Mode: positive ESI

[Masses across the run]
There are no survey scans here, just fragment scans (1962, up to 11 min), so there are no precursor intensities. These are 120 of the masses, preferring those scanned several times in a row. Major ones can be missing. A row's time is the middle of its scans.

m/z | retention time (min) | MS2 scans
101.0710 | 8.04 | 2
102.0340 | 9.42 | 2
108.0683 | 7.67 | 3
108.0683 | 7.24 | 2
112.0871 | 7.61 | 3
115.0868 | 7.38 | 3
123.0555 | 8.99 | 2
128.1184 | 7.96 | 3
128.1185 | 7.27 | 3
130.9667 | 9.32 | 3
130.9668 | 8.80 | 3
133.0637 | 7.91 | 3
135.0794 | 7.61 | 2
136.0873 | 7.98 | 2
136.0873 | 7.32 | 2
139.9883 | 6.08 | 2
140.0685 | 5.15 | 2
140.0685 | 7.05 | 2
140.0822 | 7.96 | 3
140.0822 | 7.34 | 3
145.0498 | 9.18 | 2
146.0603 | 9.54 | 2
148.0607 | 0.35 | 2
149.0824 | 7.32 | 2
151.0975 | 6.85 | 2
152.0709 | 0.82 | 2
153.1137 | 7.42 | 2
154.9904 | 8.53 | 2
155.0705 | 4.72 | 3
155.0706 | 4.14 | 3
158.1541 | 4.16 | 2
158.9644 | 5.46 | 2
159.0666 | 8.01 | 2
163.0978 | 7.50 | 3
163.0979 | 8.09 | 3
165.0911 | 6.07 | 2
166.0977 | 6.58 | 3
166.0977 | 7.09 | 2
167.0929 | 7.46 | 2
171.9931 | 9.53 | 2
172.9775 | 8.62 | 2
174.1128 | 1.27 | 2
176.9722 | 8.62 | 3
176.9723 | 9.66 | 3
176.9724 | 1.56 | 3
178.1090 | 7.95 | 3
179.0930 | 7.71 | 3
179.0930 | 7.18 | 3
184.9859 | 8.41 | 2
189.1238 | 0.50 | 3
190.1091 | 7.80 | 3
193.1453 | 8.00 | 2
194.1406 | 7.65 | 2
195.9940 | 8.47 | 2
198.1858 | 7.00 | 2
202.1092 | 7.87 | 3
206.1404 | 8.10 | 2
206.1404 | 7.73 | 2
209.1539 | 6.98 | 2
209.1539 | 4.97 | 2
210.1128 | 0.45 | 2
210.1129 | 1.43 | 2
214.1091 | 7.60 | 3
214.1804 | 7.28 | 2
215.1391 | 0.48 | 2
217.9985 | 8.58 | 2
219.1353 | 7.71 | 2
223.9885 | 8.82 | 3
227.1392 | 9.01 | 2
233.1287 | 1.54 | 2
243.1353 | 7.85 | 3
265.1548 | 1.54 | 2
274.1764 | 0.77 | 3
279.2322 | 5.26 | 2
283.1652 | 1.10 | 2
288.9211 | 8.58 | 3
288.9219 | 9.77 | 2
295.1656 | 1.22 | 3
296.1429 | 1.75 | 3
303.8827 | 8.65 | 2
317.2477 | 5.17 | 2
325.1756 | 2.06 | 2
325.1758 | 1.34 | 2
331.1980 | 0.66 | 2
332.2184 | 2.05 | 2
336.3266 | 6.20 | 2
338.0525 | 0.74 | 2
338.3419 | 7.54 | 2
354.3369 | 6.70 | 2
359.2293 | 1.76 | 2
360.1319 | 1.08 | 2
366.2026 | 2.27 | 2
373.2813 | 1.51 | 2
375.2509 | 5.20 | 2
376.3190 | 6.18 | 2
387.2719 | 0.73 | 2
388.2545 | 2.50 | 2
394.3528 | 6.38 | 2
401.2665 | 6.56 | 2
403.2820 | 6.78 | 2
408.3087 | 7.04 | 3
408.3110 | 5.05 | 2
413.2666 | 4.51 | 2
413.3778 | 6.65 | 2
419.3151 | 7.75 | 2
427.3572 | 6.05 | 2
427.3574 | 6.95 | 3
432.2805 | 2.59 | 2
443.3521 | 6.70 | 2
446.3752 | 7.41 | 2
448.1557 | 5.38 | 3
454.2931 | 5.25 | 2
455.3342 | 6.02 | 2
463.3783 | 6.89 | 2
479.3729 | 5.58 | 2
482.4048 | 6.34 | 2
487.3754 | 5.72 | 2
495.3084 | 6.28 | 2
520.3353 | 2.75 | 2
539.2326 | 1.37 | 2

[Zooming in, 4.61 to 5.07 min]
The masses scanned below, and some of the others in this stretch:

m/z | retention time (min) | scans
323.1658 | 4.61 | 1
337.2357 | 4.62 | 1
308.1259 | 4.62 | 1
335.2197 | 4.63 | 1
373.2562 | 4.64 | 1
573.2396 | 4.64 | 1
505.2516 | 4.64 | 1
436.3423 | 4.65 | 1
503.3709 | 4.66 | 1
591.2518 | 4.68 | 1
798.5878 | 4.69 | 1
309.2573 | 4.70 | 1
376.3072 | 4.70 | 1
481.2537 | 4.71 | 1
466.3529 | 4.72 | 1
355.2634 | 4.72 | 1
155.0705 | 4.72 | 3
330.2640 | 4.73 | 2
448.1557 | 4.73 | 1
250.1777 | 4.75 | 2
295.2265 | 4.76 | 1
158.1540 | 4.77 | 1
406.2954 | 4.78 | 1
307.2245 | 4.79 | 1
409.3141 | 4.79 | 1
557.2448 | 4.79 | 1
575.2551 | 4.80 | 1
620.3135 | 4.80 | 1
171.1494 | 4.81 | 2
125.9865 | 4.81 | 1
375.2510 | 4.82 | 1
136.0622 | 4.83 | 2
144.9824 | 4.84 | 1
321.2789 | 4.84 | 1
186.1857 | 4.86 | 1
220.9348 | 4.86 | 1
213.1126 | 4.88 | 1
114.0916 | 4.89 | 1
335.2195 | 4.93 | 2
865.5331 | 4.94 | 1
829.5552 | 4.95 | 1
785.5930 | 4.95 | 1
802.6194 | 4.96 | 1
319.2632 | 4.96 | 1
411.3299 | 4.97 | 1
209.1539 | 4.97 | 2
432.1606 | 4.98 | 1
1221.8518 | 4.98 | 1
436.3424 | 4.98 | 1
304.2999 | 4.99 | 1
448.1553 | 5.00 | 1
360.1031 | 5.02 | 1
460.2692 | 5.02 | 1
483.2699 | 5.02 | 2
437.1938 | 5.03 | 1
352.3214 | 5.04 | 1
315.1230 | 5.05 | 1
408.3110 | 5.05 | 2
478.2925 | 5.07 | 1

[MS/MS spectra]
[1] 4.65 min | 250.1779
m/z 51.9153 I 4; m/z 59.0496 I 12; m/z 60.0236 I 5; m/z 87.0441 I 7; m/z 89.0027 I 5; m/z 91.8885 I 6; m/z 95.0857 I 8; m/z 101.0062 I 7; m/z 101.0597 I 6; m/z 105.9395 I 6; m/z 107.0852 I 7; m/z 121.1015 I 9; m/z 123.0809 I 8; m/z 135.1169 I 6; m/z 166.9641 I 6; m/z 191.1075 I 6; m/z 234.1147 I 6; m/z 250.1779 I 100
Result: [M+Na]+ of C13H25NO2; a weak lead is 13-aminotridec-8-enoic acid, NCCCCC=CCCCCCCC(=O)O or something close to it. Confidence 0.62. Class: Fatty Acyls. Another ion of the same compound would help confirm this.
Annotated peaks: 59.0496 C3H7O+ (C10H18NNaO lost); 87.0441 C4H7O2+ (C9H18NNa lost); 95.0857 C7H11+ (C6H14NNaO2 lost); 101.0597 C5H9O2+ (C8H16NNa lost); 107.0852 C8H11+; 121.1015 C9H13+; 123.0809 C8H11O+; 135.1169 C10H15+; 250.1779 C13H25NNaO2+ precursor

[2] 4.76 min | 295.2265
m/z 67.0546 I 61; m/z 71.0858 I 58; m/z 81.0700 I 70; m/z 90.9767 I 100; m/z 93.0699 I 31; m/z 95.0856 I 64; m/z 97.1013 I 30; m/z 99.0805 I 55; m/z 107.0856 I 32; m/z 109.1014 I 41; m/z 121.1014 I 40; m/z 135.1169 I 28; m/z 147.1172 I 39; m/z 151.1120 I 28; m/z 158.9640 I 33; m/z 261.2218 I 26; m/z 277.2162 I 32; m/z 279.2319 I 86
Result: Ion C18H31O3+, likely [M+H]+ of C18H30O3; structure open. Confidence 0.82.
Annotated peaks: 67.0546 C5H7+; 71.0858 C5H11+; 81.0700 C6H9+; 93.0699 C7H9+; 95.0856 C7H11+; 97.1013 C7H13+ (C11H18O3 lost); 99.0805 C6H11O+ (C12H20O2 lost); 107.0856 C8H11+ (C10H20O3 lost); 109.1014 C8H13+ (C10H18O3 lost); 121.1014 C9H13+ (C9H18O3 lost); 135.1169 C10H15+ (C8H16O3 lost); 147.1172 C11H15+ (C7H16O3 lost); 151.1120 C10H15O+ (C8H16O2 lost); 277.2162 C18H29O2+ (H2O lost)

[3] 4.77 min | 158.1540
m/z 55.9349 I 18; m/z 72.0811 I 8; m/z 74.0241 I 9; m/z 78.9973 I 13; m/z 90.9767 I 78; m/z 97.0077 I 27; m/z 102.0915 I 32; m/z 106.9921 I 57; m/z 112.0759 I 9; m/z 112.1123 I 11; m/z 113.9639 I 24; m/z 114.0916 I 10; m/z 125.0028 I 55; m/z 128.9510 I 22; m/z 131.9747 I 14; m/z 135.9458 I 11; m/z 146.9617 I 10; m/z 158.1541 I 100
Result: Ion formula C9H20NO+; adduct and structure open. Much of the strong signal is not assigned to this ion.

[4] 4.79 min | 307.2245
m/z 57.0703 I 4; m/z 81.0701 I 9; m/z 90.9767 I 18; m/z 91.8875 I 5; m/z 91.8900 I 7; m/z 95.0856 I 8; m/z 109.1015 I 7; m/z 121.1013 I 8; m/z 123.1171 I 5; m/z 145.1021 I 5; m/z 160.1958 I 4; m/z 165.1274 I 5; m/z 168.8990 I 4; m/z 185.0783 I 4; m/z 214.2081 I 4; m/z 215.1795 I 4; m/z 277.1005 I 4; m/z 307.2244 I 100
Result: Tentative composition C17H32NaO3+. May be an in-source fragment.

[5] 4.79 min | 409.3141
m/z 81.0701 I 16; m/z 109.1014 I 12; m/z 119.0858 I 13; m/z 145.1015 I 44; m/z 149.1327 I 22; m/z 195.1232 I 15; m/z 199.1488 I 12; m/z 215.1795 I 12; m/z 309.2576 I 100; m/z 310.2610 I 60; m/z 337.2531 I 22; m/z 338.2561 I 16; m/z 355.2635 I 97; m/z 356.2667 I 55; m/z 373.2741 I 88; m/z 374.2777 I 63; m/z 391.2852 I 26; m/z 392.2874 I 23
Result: [M+NH4]+ of C24H38O4; a weak lead is 7alpha-hydroxy-3-oxo-5beta-cholan-24-oate, CC(CCC(=O)O)C1CCC2C3C(O)CC4CC(=O)CCC4(C)C3CCC12C or something close to it. What was isolated is the M+1 isotope of that ion. Confidence 0.57.

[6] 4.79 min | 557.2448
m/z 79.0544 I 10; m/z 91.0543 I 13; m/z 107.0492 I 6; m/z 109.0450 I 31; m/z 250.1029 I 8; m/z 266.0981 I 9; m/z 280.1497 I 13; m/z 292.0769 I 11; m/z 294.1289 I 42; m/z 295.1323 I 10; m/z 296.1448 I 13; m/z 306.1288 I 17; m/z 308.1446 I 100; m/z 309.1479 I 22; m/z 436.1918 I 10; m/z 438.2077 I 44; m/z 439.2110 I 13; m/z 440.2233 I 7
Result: Ion C33H34FN2O5+, likely [M+H]+ of C33H33FN2O5; structure open. Confidence 0.87.
Annotated peaks: 79.0544 C6H7+; 91.0543 C7H7+; 107.0492 C7H7O+; 109.0450 C7H6F+; 250.1029 C17H13FN+; 266.0981 C17H13FNO+; 280.1497 C19H19FN+
Structure candidates for C33H33FN2O5 [M+H]+, most likely first: CC(C)C1(C(=O)Nc2ccccc2)C(=O)N(CCC2CC(O)CC(=O)O2)C(c2ccc(F)cc2)=C1c1ccccc1 16%; CC(C)c1c(OC(=O)Nc2ccccc2)c(-c2ccccc2)c(-c2ccc(F)cc2)n1CCC1CC(O)CC(=O)O1 5%; CC(C)c1c(C(=O)Nc2ccccc2)c(-c2ccccc2O)c(-c2ccc(F)cc2)n1CCC1CC(O)CC(=O)O1 (in silico) 3%; none of these 76%

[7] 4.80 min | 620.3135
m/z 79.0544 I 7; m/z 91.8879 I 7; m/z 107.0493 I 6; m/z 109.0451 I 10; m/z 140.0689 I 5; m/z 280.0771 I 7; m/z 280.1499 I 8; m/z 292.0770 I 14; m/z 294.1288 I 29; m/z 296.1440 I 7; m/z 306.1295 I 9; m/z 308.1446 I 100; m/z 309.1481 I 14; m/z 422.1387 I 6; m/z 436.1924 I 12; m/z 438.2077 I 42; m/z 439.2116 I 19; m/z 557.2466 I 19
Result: Ion C35H43FN3O6+, likely [M+NH4]+ of C35H39FN2O6; structure open. Confidence 0.80.
Annotated peaks: 79.0544 C6H7+; 107.0493 C7H7O+; 109.0451 C7H6F+; 306.1295 C20H17FNO+; 436.1924 C26H27FNO4+ (C9H16N2O2 lost); 557.2466 C33H34FN2O5+

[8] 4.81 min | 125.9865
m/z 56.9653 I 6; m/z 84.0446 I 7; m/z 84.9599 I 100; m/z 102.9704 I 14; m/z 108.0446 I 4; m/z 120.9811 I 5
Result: Probably not a sample metabolite as such: calcium adduct ion, CaC3H4NO2+. Confidence 0.65.

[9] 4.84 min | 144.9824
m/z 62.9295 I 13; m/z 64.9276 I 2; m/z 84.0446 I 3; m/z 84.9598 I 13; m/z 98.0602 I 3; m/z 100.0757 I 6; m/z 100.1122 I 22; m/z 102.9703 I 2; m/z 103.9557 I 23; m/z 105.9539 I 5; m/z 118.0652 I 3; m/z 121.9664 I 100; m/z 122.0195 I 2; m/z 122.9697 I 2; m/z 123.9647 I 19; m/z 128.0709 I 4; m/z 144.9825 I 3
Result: Likely inorganic or metal-containing ion. Confidence 0.80.

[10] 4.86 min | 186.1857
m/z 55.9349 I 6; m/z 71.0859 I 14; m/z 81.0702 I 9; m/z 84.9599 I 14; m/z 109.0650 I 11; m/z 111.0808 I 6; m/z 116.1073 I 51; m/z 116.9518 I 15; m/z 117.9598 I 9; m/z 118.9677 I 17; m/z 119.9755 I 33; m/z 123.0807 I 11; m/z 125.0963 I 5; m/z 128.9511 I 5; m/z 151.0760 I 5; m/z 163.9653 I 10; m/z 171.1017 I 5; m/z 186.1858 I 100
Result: Ion C11H24NO+, likely [M+H]+ of C11H23NO; structure open.

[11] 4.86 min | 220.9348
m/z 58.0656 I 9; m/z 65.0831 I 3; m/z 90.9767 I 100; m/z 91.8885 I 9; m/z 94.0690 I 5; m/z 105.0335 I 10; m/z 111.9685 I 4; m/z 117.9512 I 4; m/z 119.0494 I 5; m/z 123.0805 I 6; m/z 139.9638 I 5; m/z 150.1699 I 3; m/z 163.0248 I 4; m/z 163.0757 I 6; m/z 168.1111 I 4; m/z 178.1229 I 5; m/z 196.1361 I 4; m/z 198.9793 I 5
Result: Likely inorganic or metal-containing ion. This scan alone may not settle the call. Confidence 0.78.

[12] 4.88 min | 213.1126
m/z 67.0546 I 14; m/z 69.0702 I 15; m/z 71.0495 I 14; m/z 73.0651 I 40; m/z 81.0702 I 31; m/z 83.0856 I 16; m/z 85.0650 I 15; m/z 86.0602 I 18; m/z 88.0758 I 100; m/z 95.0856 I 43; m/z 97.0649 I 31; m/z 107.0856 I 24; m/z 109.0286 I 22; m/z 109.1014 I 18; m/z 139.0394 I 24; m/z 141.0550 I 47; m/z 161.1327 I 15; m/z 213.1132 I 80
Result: Tentative composition C11H17O4+. Confidence 0.72.
Annotated peaks: 67.0546 C5H7+ (C6H10O4 lost); 69.0702 C5H9+ (C6H8O4 lost); 71.0495 C4H7O+ (C7H10O3 lost); 73.0651 C4H9O+ (C7H8O3 lost); 81.0702 C6H9+ (C5H8O4 lost); 83.0856 C6H11+ (C5H6O4 lost); 85.0650 C5H9O+ (C6H8O3 lost); 95.0856 C7H11+ (C4H6O4 lost); 97.0649 C6H9O+ (C5H8O3 lost); 107.0856 C8H11+ (C3H6O4 lost); 109.0286 C6H5O2+ (C5H12O2 lost); 109.1014 C8H13+ (C3H4O4 lost); 139.0394 C7H7O3+ (C4H10O lost); 141.0550 C7H9O3+ (C4H8O lost); 213.1132 C11H17O4+ precursor

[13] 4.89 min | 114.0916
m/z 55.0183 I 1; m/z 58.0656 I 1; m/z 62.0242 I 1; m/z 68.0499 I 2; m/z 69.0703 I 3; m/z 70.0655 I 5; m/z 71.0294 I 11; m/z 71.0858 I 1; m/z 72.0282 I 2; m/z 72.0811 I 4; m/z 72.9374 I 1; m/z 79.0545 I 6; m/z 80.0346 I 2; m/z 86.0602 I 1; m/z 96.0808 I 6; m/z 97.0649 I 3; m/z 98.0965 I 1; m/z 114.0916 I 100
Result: Ion C6H12NO+, likely [M+H]+ of C6H11NO; structure open. Confidence 0.73.
Annotated peaks: 55.0183 C3H3O+ (C3H9N lost); 58.0656 C3H8N+ (C3H4O lost); 68.0499 C4H6N+ (C2H6O lost); 69.0703 C5H9+ (CH3NO lost); 70.0655 C4H8N+ (C2H4O lost); 71.0858 C5H11+ (HNCO lost); 72.0811 C4H10N+ (C2H2O lost); 79.0545 C6H7+ (H2O + NH3 lost); 86.0602 C4H8NO+ (C2H4 lost); 96.0808 C6H10N+ (H2O lost); 97.0649 C6H9O+ (NH3 lost); 114.0916 C6H12NO+ precursor

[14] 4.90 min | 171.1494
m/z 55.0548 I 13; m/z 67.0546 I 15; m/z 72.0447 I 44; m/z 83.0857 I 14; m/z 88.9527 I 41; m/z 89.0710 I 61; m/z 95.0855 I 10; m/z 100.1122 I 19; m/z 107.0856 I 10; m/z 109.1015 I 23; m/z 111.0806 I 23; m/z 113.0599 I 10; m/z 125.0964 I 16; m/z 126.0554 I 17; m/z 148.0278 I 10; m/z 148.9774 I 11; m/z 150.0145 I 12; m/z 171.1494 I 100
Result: Ion C9H19N2O+, likely [M+H]+ of C9H18N2O; structure open. Confidence 0.77.
Annotated peaks: 55.0548 C4H7+ (C5H12N2O lost); 67.0546 C5H7+ (C4H12N2O lost); 72.0447 C3H6NO+ (C6H13N lost); 83.0857 C6H11+ (C3H8N2O lost); 89.0710 C3H9N2O+ (C6H10 lost); 95.0855 C7H11+ (C2H8N2O lost); 100.1122 C6H14N+ (C3H5NO lost); 107.0856 C8H11+; 109.1015 C8H13+ (CH6N2O lost); 111.0806 C7H11O+ (C2H8N2 lost); 125.0964 C8H13O+ (CH6N2 lost); 171.1494 C9H19N2O+ precursor

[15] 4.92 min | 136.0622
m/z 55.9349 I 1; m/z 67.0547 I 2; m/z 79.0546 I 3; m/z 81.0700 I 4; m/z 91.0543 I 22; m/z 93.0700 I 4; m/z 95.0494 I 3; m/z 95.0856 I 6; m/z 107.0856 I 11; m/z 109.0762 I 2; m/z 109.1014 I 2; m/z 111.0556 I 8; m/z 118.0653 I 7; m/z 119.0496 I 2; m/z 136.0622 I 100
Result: Tentative composition C5H6N5+.

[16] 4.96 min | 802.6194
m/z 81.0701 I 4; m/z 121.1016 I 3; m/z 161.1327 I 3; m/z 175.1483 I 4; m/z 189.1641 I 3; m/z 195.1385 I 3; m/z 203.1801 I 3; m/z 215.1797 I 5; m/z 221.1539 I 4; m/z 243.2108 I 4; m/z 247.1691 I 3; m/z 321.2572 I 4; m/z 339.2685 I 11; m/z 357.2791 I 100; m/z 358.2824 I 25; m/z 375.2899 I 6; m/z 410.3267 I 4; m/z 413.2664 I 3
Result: Ion formula C48H84NO8+; adduct and structure open. Another ion of the same compound would help confirm this. Confidence 0.98.
Annotated peaks: 81.0701 C6H9+; 175.1483 C13H19+; 215.1797 C16H23+; 221.1539 C14H21O2+; 339.2685 C24H35O+; 357.2791 C24H37O2+; 375.2899 C24H39O3+

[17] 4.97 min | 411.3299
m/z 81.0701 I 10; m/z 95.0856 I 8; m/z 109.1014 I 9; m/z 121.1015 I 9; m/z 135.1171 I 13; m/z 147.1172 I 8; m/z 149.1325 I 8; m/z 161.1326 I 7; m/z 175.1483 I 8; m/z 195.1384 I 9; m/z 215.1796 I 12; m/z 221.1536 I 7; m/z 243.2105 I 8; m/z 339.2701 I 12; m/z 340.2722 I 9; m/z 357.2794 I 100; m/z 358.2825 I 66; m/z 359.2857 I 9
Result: [M+NH4]+ of C24H40O4; probably Deoxycholic acid, CC(CCC(=O)O)C1CCC2C3CCC4CC(O)CCC4(C)C3CC(O)C12C or a near isomer. What was isolated is the M+1 isotope of that ion. Confidence 0.77.

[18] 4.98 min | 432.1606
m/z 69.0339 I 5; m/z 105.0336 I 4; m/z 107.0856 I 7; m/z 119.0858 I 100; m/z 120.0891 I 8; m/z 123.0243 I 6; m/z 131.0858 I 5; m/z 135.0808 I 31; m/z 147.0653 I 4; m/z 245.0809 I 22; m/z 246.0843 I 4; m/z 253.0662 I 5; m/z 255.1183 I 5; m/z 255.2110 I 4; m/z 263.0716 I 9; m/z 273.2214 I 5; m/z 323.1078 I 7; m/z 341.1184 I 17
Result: Tentative composition C26H23FNO4+. This scan alone may not settle the call. Confidence 0.76.
Annotated peaks: 69.0339 C4H5O+; 105.0336 C7H5O+; 107.0856 C8H11+; 119.0858 C9H11+; 123.0243 C7H4FO+; 131.0858 C10H11+; 135.0808 C9H11O+; 245.0809 C14H13O4+ (C12H10FN lost); 255.1183 C17H16FO+ (C9H7NO3 lost)

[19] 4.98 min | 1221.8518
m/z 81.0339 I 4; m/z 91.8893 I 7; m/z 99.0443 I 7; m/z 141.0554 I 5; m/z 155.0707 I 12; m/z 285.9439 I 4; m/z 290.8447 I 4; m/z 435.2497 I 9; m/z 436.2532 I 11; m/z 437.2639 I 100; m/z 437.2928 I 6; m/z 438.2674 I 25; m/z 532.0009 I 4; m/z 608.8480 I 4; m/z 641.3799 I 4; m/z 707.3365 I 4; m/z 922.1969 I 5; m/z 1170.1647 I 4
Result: Low-mass fragments fit 155.0707 C8H11O3+, 99.0443 C5H7O2+. No confident formula. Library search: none.

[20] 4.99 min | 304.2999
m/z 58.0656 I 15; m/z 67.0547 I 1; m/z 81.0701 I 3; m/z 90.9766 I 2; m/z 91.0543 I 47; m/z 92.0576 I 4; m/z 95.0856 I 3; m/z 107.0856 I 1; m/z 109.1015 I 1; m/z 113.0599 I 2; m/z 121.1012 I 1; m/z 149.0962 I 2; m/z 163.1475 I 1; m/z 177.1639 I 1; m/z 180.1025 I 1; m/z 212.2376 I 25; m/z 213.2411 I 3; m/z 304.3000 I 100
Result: [M]+ of C21H38N: Benzododecinium, CCCCCCCCCCCC[N+](C)(C)Cc1ccccc1, or an isomer much like it. Confidence 0.93. Class: Benzene and substituted derivatives.
Annotated peaks: 58.0656 C3H8N+; 81.0701 C6H9+; 91.0543 C7H7+; 95.0856 C7H11+; 212.2376 C14H30N+ (C7H8 lost); 304.3000 C21H38N+ precursor

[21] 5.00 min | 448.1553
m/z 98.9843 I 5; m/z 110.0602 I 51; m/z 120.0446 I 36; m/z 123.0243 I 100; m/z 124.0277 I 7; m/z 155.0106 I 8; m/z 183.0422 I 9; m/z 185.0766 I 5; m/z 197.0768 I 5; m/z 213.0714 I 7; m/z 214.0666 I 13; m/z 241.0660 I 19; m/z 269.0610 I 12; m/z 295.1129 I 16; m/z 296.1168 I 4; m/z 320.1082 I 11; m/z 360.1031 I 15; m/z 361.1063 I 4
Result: Tentative composition C26H23FNO5+. Confidence 0.72.
Annotated peaks: 110.0602 C6H8NO+; 120.0446 C7H6NO+; 123.0243 C7H4FO+; 185.0766 C13H10F+; 197.0768 C14H10F+; 213.0714 C14H10FO+; 214.0666 C13H9FNO+

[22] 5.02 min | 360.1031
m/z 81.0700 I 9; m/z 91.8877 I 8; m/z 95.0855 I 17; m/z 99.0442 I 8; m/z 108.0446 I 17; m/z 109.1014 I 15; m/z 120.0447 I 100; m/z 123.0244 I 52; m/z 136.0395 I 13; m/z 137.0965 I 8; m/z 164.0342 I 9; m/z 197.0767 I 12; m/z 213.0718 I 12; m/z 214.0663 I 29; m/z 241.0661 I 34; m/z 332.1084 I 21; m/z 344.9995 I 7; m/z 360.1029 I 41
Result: Mass differences fit CO to 332.1084. Low-mass fragments fit 137.0965 C9H13O+, 109.1014 C8H13+, 108.0446 C6H6NO+, 99.0442 C5H7O2+, 95.0855 C7H11+, 81.0700 C6H9+. Ranked ion formulas (unconfirmed): C22H15FNO3+, score 0.27. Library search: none.

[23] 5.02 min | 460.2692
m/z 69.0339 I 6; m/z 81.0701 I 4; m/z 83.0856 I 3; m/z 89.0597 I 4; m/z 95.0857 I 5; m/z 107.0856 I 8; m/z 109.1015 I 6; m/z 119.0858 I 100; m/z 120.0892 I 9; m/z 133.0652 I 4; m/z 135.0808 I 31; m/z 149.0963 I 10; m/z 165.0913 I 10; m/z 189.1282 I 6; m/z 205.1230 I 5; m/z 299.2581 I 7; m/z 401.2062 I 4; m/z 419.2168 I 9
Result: Tentative composition C26H38NO6+. Confidence 0.57.
Annotated peaks: 69.0339 C4H5O+; 95.0857 C7H11+; 107.0856 C8H11+; 109.1015 C8H13+; 119.0858 C9H11+; 135.0808 C9H11O+; 149.0963 C10H13O+; 165.0913 C10H13O2+; 189.1282 C13H17O+; 205.1230 C13H17O2+

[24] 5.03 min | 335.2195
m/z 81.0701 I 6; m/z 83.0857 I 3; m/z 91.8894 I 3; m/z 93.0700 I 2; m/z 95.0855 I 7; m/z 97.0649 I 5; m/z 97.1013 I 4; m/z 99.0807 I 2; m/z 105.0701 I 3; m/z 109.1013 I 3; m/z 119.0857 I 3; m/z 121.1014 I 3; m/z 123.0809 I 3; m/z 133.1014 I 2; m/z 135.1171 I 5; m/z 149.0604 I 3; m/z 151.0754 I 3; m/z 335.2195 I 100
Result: Ion C18H32NaO4+, likely [M+Na]+ of C18H32O4; structure open. This scan alone may not settle the call. Confidence 0.85.
Annotated peaks: 81.0701 C6H9+; 83.0857 C6H11+; 93.0700 C7H9+; 95.0855 C7H11+; 97.0649 C6H9O+; 97.1013 C7H13+; 99.0807 C6H11O+; 105.0701 C8H9+; 109.1013 C8H13+; 119.0857 C9H11+; 121.1014 C9H13+; 123.0809 C8H11O+; 133.1014 C10H13+; 135.1171 C10H15+; 149.0604 C9H9O2+; 151.0754 C9H11O2+; 335.2195 C18H32NaO4+ precursor

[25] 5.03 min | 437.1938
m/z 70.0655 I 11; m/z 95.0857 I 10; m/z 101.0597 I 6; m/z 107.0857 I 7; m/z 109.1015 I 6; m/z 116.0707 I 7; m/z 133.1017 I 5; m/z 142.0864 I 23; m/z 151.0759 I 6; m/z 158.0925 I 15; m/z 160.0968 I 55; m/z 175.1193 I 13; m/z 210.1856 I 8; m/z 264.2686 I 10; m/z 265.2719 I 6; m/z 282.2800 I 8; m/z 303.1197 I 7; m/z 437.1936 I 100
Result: Low-mass fragments fit 160.0968 C7H14NO3+, 158.0925 C6H12N3O2+, 151.0759 C9H11O2+, 142.0864 C7H12NO2+, 133.1017 C10H13+, 116.0707 C5H10NO2+, 109.1015 C8H13+, 107.0857 C8H11+, 101.0597 C5H9O2+, 95.0857 C7H11+, 70.0655 C4H8N+. Ranked ion formulas (unconfirmed): C22H25N6O4+, score 0.17. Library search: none.

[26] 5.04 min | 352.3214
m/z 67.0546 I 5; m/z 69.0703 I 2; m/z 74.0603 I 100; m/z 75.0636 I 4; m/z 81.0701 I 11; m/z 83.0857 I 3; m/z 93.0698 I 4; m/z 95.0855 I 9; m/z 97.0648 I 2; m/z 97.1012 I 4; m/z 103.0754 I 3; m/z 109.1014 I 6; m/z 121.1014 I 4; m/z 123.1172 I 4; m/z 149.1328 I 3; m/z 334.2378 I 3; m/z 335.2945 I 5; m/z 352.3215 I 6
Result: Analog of FA 19:1 amide of serine; mass difference -31.9898, -O2. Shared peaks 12, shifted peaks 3. Likely C22H41NO2, observed as [M+H]+. The scaffold is a hypothesis.
Annotated peaks: 74.0603 C3H8NO+; 81.0701 C6H9+; 83.0857 C6H11+; 93.0698 C7H9+; 95.0855 C7H11+; 97.0648 C6H9O+; 97.1012 C7H13+; 109.1014 C8H13+; 121.1014 C9H13+; 123.1172 C9H15+; 149.1328 C11H17+; 352.3215 C22H42NO2+ precursor

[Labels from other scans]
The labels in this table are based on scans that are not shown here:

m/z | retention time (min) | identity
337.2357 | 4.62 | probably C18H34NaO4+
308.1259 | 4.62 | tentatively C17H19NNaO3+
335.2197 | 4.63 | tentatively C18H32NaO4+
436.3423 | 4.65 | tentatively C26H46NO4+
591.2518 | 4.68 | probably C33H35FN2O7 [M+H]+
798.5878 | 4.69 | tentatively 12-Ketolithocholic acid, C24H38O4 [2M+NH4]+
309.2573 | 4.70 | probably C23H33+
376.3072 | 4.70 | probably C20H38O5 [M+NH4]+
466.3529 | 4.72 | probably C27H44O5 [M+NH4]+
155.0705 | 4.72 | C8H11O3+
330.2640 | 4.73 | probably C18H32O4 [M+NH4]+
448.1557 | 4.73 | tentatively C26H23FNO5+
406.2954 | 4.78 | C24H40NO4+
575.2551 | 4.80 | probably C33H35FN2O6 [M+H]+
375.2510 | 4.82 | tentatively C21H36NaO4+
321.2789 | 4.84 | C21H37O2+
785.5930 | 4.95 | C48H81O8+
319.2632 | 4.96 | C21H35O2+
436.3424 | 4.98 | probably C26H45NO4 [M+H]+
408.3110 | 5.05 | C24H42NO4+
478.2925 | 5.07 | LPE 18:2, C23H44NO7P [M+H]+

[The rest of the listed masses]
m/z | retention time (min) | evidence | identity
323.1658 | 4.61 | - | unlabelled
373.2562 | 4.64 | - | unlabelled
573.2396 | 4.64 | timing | probably [M+H-H2O]+ of the molecule that gives 591.2518 (C33H35FN2O7)
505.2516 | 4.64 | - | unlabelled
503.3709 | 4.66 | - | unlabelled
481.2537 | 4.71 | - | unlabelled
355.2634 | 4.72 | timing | probably [M+H-2H2O]+ of the molecule that gives 798.5878 (tentatively 12-Ketolithocholic acid)
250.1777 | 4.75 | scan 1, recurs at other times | tentatively 13-aminotridec-8-enoic acid or an isomer, C13H25NO2 [M+Na]+ (perhaps background, or a peak's tail)
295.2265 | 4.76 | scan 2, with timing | probably [M+H-H2O]+ of the molecule that gives 330.2640 (C18H32O4)
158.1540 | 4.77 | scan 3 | probably C9H20NO+ (the spectrum may be mixed)
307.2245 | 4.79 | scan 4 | tentatively C17H32NaO3+
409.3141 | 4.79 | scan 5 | perhaps an isotope peak of C24H42NO4+
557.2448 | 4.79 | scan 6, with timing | probably [M+H-H2O]+ of the molecule that gives 575.2551 (C33H35FN2O6)
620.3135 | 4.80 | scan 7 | probably C35H39FN2O6 [M+NH4]+
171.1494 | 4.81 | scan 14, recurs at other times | probably C9H18N2O [M+H]+ (perhaps background, or a peak's tail)
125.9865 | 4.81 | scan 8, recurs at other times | probably a calcium adduct ion (perhaps background, or a peak's tail)
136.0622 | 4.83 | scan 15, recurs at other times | tentatively C5H6N5+ (perhaps background, or a peak's tail)
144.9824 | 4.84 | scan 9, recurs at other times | probably an inorganic or metal-containing ion (perhaps background, or a peak's tail)
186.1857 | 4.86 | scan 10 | probably C11H23NO [M+H]+
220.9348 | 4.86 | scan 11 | probably an inorganic or metal-containing ion
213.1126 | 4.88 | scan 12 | tentatively C11H17O4+
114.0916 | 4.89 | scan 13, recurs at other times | probably C6H11NO [M+H]+ (perhaps background, or a peak's tail)
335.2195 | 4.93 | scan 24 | probably C18H32O4 [M+Na]+
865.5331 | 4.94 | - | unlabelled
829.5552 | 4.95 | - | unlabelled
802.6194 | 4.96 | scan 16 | probably C48H84NO8+
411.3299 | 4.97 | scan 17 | perhaps an isotope peak of C24H44NO4+
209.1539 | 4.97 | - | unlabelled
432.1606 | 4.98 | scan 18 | tentatively C26H23FNO4+
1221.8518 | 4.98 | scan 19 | unlabelled
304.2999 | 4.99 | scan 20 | Benzododecinium or an isomer, C21H38N [M]+, usually a lab contaminant
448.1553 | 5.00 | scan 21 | tentatively C26H23FNO5+
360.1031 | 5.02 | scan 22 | unlabelled
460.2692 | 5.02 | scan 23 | tentatively C26H38NO6+
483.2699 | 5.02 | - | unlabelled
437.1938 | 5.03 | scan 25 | unlabelled
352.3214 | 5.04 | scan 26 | probably C22H41NO2 [M+H]+
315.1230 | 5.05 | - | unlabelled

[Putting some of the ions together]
- At 4.68 min, 2 masses probably come from one molecule, C33H35FN2O7: 591.2518 [M+H]+ and 573.2396 [M+H-H2O]+.
- At 4.69 min, 2 masses probably come from one molecule, tentatively 12-Ketolithocholic acid (C24H38O4): 798.5878 [2M+NH4]+ and 355.2634 [M+H-2H2O]+.
- At 4.73 min, 2 masses probably come from one molecule, C18H32O4: 330.2640 [M+NH4]+ and 295.2265 [M+H-H2O]+.
- At 4.80 min, 2 masses probably come from one molecule, C33H35FN2O6: 575.2551 [M+H]+ and 557.2448 [M+H-H2O]+.